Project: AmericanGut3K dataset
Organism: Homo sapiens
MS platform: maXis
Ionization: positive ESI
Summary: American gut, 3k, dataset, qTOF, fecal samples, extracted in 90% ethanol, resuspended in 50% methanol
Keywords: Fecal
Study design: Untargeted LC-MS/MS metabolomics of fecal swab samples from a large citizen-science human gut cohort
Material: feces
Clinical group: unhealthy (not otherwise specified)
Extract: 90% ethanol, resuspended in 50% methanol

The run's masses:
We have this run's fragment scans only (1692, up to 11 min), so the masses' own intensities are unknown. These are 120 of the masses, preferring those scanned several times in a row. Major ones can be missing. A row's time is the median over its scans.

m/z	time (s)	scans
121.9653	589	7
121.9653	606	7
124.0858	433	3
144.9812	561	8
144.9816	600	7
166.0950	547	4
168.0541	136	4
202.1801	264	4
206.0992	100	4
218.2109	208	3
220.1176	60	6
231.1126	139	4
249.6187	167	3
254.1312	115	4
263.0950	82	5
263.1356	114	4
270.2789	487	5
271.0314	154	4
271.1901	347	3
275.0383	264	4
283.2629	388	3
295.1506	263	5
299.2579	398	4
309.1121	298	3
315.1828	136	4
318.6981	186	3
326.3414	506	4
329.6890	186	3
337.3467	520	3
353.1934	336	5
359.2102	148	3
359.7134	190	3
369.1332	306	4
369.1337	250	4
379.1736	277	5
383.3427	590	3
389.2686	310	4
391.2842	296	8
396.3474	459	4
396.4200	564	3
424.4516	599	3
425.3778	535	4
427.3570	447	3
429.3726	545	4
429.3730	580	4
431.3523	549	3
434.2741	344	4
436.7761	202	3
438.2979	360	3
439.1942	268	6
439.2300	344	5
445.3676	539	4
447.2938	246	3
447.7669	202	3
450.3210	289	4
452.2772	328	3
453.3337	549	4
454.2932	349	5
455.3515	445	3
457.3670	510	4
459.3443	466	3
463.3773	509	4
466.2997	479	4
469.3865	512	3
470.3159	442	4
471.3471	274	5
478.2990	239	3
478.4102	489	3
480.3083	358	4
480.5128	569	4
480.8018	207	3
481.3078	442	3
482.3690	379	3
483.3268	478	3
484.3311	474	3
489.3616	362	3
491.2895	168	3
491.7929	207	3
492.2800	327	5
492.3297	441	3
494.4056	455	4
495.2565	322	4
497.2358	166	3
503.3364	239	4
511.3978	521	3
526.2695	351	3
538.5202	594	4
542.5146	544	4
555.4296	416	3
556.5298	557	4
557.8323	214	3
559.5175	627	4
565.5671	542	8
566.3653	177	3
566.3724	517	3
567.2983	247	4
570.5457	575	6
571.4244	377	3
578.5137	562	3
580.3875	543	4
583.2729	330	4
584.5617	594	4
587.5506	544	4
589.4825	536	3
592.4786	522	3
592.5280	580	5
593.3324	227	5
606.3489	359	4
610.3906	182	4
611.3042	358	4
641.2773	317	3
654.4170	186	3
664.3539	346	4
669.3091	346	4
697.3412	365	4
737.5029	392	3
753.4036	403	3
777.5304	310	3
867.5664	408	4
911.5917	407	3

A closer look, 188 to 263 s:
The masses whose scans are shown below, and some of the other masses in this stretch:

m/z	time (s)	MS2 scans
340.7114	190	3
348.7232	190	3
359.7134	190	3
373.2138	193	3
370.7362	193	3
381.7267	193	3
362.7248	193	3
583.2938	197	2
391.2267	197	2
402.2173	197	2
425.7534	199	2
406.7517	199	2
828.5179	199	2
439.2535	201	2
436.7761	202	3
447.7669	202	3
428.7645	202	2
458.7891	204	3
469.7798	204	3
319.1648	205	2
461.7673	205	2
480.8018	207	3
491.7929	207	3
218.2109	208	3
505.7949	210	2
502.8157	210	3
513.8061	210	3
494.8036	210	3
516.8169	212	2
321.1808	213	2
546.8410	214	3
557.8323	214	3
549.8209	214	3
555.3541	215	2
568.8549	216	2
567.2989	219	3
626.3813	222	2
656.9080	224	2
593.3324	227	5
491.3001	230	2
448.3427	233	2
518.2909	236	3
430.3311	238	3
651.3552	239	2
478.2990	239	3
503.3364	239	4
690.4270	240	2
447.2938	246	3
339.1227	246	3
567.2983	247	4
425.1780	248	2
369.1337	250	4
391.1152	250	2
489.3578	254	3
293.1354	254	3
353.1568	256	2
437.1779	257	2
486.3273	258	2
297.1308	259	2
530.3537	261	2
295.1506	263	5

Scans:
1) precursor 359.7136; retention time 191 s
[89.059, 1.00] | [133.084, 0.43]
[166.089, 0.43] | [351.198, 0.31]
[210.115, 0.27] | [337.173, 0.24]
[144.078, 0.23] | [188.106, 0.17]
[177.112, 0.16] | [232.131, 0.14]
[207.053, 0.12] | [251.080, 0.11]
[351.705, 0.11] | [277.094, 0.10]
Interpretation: Small ions: 89.059 C4H9O2+. Possible markers: 89.059 (polyethylene glycol unit). No formula scored well. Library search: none.

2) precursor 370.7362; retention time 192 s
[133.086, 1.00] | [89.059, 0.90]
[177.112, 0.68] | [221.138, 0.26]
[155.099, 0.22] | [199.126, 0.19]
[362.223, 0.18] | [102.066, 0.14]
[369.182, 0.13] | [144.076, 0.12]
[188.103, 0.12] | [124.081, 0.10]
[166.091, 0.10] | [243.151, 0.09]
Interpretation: Small ions: 133.086 C6H13O3+, 89.059 C4H9O2+. Possible markers: 133.086 (polyethylene glycol unit), 89.059 (polyethylene glycol unit). No formula scored well. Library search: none.

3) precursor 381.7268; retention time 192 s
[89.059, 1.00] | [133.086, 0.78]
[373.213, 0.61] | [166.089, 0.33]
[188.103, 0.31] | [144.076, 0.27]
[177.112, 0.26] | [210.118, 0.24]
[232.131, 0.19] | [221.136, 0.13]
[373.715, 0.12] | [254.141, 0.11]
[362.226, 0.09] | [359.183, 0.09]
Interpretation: Small ions: 144.076 C5H10N3O2+, 133.086 C6H13O3+, 89.059 C4H9O2+. Possible markers: 133.086 (polyethylene glycol unit), 89.059 (polyethylene glycol unit). No formula scored well. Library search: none.

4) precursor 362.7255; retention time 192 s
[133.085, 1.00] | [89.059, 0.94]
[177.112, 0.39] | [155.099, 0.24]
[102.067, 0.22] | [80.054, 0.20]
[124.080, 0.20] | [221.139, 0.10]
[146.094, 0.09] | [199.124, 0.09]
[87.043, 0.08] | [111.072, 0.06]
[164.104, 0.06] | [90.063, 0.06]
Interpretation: Small ions: 133.085 C6H13O3+, 89.059 C4H9O2+, 87.043 C4H7O2+. Possible markers: 133.085 (polyethylene glycol unit), 89.059 (polyethylene glycol unit). No formula scored well. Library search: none.

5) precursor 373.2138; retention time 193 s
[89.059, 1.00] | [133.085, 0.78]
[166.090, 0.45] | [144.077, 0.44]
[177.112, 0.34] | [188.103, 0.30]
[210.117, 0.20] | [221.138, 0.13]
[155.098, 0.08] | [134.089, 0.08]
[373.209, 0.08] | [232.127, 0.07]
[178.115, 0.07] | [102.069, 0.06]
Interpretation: Likely magnesium adduct ion: MgC11H33N4O8+.

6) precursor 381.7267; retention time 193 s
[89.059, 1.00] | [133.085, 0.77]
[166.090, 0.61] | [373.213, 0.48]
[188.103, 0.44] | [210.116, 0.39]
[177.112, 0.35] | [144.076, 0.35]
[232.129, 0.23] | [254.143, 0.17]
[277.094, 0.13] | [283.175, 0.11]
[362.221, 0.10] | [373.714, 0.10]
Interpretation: Small ions: 144.076 C5H10N3O2+, 89.059 C4H9O2+. Possible markers: 89.059 (polyethylene glycol unit). No formula scored well. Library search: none.

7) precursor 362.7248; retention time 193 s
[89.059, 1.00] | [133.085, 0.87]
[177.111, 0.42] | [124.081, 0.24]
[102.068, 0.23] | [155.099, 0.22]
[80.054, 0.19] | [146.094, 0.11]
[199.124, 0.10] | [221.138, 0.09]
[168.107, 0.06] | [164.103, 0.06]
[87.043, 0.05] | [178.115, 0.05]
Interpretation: Small ions: 133.085 C6H13O3+, 89.059 C4H9O2+. Possible markers: 133.085 (polyethylene glycol unit), 89.059 (polyethylene glycol unit). No formula scored well. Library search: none.

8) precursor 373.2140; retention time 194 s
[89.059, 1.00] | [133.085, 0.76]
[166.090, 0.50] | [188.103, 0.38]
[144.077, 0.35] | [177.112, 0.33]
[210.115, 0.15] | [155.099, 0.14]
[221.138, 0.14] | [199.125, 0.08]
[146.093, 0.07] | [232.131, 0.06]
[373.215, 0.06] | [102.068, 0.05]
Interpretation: Likely magnesium adduct ion: MgC11H33N4O8+.

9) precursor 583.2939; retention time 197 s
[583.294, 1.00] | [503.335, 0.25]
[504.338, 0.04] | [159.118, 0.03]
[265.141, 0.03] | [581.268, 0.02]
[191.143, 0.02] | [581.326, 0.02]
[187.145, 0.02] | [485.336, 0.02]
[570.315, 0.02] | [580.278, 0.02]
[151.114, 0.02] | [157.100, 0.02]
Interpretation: Neutral losses: SO3 to 503.335. Small ions: 157.100 C12H13+. No formula scored well. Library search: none.

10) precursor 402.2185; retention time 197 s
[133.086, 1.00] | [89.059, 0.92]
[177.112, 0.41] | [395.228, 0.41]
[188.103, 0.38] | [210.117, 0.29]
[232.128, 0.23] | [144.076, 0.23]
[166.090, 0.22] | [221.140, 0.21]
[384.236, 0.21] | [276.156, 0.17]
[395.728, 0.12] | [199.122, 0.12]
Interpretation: Likely magnesium adduct ion: MgC12H34N4O9+.

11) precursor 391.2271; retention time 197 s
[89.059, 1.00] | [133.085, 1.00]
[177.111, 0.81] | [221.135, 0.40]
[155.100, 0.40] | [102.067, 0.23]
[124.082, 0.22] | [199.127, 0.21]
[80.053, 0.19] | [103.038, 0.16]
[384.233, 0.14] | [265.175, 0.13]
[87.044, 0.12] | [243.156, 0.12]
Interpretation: Likely magnesium adduct ion: MgC14H36N2O7Na+.

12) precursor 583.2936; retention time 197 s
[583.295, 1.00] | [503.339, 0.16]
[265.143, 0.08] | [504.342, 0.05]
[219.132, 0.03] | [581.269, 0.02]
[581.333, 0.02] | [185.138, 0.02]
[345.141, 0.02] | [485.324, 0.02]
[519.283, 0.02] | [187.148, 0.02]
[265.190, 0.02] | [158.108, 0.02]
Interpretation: No formula scored well. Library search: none.

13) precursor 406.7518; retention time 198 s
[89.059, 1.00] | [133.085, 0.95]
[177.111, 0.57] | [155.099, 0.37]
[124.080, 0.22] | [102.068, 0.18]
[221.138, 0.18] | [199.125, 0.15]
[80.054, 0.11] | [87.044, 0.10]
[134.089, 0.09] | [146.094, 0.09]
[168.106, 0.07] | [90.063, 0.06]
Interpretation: Small ions: 133.085 C6H13O3+, 89.059 C4H9O2+, 87.044 C4H7O2+. Possible markers: 133.085 (polyethylene glycol unit), 89.059 (polyethylene glycol unit). No formula scored well. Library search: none.

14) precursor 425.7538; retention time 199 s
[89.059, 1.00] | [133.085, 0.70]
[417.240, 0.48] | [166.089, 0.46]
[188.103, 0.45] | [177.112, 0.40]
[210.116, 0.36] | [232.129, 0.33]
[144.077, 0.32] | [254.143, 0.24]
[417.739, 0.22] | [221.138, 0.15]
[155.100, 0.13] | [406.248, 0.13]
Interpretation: Small ions: 133.085 C6H13O3+, 89.059 C4H9O2+. Possible markers: 133.085 (polyethylene glycol unit), 89.059 (polyethylene glycol unit). No formula scored well. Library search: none.

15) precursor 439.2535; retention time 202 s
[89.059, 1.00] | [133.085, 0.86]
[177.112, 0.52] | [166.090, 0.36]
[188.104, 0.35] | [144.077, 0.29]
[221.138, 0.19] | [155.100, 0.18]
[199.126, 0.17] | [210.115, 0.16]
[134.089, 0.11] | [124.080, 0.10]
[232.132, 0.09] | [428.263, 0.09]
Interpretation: Ion formula probably C20H39O10+. This scan alone may not settle the call.
Assigned peaks: m/z 89.059 C4H9O2+ | m/z 133.085 C6H13O3+ | m/z 177.112 C8H17O4+ | m/z 221.138 C10H21O5+

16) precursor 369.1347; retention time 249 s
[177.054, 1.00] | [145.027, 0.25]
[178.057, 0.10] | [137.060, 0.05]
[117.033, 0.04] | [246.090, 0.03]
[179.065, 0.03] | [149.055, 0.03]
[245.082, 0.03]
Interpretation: Likely formula C21H20O6 ([M+H]+, ion C21H21O6+). This scan alone may not settle the call.
Assigned peaks: m/z 117.033 C8H5O+ | m/z 137.060 C8H9O2+ | m/z 145.027 C9H5O2+ | m/z 177.054 C10H9O3+

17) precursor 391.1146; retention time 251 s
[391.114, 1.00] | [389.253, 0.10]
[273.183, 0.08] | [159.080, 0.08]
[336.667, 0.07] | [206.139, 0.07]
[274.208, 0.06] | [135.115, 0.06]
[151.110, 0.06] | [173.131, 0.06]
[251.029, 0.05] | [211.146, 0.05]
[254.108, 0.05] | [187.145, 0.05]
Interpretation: Appears at about the same time as scan 16, and together they fit one molecule, C21H20O6, as [M+H]+ there and [M+Na]+ here. That would make the ion C21H20NaO6+.

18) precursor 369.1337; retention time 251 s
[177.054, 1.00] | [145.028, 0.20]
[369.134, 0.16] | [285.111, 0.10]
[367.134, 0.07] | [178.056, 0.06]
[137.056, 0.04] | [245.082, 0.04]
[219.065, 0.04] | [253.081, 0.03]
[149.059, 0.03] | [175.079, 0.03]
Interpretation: Likely formula C21H20O6 ([M+H]+, ion C21H21O6+). This scan alone may not settle the call.
Assigned peaks: m/z 145.028 C9H5O2+ | m/z 177.054 C10H9O3+ | m/z 285.111 C17H17O4+ (loss of C4H4O2) | m/z 369.134 C21H21O6+ (precursor)

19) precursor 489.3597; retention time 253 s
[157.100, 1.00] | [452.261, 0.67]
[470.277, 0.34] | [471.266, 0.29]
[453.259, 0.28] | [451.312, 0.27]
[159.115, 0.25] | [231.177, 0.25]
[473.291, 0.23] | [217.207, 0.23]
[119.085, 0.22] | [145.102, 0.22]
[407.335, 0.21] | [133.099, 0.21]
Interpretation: Small ions: 157.100 C12H13+, 119.085 C9H11+. No formula scored well. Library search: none.

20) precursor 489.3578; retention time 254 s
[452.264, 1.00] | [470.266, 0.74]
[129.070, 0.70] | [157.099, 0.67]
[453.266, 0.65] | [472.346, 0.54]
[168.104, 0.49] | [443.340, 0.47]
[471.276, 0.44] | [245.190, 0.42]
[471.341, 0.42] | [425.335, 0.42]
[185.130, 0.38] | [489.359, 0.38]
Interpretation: Ion formula probably C30H49O5+.

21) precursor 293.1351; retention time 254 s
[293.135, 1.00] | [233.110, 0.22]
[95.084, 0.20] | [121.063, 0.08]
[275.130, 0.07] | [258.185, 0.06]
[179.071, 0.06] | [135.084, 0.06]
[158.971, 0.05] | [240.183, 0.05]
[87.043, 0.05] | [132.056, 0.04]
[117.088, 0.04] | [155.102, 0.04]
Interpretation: Ion formula probably C14H22NaO5+. This scan alone may not settle the call.

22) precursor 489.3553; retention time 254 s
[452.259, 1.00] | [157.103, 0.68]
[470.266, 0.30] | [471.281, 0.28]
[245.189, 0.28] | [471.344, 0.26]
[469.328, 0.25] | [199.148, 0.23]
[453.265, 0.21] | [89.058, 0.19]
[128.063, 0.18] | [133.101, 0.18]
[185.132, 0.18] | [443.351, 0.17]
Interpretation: Ion formula probably C30H49O5+. This scan alone may not settle the call.

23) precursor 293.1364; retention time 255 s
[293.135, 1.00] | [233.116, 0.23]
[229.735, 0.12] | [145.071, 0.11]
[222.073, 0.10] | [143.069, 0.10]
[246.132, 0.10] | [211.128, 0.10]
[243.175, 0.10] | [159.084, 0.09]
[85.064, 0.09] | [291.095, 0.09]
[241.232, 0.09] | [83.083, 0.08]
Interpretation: Ion formula probably C14H22NaO5+. This scan alone may not settle the call.

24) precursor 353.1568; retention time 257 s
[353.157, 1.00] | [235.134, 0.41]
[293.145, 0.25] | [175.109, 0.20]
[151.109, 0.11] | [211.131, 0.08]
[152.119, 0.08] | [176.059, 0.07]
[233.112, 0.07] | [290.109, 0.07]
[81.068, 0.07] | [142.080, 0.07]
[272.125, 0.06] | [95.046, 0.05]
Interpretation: Ion formula probably C16H26NaO7+.

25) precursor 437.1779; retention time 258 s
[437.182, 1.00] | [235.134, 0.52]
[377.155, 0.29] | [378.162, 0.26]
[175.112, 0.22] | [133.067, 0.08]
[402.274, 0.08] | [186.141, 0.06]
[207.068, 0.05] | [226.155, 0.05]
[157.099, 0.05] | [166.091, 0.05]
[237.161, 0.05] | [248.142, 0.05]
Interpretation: Neutral losses: C2H4O2 to 377.155. No formula scored well. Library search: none.

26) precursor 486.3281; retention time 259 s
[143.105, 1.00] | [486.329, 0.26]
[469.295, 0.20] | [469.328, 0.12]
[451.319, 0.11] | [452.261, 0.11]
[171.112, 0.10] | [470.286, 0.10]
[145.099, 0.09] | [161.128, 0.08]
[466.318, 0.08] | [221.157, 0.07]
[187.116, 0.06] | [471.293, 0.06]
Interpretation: Ion formula probably C22H48NO10+. This scan alone may not settle the call. Some main peaks are unassigned, so the spectrum may be mixed.

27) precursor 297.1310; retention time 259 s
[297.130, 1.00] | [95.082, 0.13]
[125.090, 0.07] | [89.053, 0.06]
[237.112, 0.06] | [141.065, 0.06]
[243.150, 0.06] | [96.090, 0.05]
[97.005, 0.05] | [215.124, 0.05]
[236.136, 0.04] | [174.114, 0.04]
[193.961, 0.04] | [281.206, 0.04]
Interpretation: Ion formula probably C13H22NaO6+. This scan alone may not settle the call.

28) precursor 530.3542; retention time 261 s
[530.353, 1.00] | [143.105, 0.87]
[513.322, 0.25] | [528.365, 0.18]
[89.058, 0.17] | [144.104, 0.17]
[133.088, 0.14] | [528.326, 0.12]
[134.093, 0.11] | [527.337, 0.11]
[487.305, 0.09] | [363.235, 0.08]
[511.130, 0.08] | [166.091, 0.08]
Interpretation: The ion is C24H52NO11+. This scan alone may not settle the call. Some main peaks are unassigned, so the spectrum may be mixed.

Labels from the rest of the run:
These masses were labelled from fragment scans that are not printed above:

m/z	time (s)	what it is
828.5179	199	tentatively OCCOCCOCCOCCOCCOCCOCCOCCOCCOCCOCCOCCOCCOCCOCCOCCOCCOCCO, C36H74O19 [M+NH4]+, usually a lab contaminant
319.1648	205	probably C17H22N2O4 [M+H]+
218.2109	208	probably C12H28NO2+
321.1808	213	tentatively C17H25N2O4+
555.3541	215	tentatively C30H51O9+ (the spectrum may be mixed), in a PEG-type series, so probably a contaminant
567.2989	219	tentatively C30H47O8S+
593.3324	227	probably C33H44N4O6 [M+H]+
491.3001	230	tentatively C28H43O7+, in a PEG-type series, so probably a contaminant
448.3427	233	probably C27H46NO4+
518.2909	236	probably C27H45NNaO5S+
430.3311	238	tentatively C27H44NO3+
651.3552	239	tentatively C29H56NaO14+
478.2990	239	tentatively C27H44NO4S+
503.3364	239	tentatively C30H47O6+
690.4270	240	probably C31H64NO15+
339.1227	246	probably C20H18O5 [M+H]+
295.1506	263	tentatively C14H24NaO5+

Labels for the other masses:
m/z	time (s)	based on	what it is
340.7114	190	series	probably an ethoxylated polymer, one of a series 44.026 Da apart in neutral mass
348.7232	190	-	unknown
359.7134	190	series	probably an ethoxylated polymer, one of a series 44.026 Da apart in neutral mass
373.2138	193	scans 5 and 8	probably a magnesium adduct ion
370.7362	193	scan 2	unknown
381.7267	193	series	probably an ethoxylated polymer, one of a series 44.026 Da apart in neutral mass
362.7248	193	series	probably an ethoxylated polymer, one of a series 44.026 Da apart in neutral mass
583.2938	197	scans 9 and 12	unknown
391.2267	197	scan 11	probably a magnesium adduct ion, in a PEG-type series, so probably a contaminant
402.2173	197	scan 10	probably a magnesium adduct ion, in a PEG-type series, so probably a contaminant
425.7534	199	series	probably an ethoxylated polymer, one of a series 44.026 Da apart in neutral mass
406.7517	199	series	probably an ethoxylated polymer, one of a series 44.026 Da apart in neutral mass
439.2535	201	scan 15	tentatively C20H39O10+
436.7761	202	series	probably an ethoxylated polymer, one of a series 44.026 Da apart in neutral mass
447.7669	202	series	probably an ethoxylated polymer, one of a series 44.026 Da apart in neutral mass
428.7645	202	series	probably an ethoxylated polymer, one of a series 44.026 Da apart in neutral mass
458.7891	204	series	probably an ethoxylated polymer, one of a series 44.026 Da apart in neutral mass
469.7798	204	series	probably an ethoxylated polymer, one of a series 44.026 Da apart in neutral mass
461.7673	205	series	probably an ethoxylated polymer, one of a series 44.026 Da apart in neutral mass
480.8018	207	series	probably an ethoxylated polymer, one of a series 44.026 Da apart in neutral mass
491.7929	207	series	probably an ethoxylated polymer, one of a series 44.026 Da apart in neutral mass
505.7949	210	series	probably an ethoxylated polymer, one of a series 44.026 Da apart in neutral mass
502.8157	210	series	probably an ethoxylated polymer, one of a series 44.026 Da apart in neutral mass
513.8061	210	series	probably an ethoxylated polymer, one of a series 44.026 Da apart in neutral mass
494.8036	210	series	probably an ethoxylated polymer, one of a series 44.026 Da apart in neutral mass
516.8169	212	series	probably an ethoxylated polymer, one of a series 44.026 Da apart in neutral mass
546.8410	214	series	probably an ethoxylated polymer, one of a series 44.026 Da apart in neutral mass
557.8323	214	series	probably an ethoxylated polymer, one of a series 44.026 Da apart in neutral mass
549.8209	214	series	probably an ethoxylated polymer, one of a series 44.026 Da apart in neutral mass
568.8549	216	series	probably an ethoxylated polymer, one of a series 44.026 Da apart in neutral mass
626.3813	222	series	probably an ethoxylated polymer, one of a series 44.026 Da apart in neutral mass
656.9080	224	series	probably an ethoxylated polymer, one of a series 44.026 Da apart in neutral mass
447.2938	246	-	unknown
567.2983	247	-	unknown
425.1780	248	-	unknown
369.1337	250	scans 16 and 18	probably C21H20O6 [M+H]+
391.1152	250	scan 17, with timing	probably [M+Na]+ of the molecule that gives 369.1337 (C21H20O6)
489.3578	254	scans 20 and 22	tentatively C30H49O5+
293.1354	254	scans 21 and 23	tentatively C14H22NaO5+
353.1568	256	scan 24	tentatively C16H26NaO7+
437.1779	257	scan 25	unknown
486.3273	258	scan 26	tentatively C22H48NO10+ (the spectrum may be mixed)
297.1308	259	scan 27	tentatively C13H22NaO6+
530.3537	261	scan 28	probably C24H52NO11+ (the spectrum may be mixed)

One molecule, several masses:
- At 250 s, 2 masses probably come from one molecule, C21H20O6: 369.1337 [M+H]+ and 391.1152 [M+Na]+.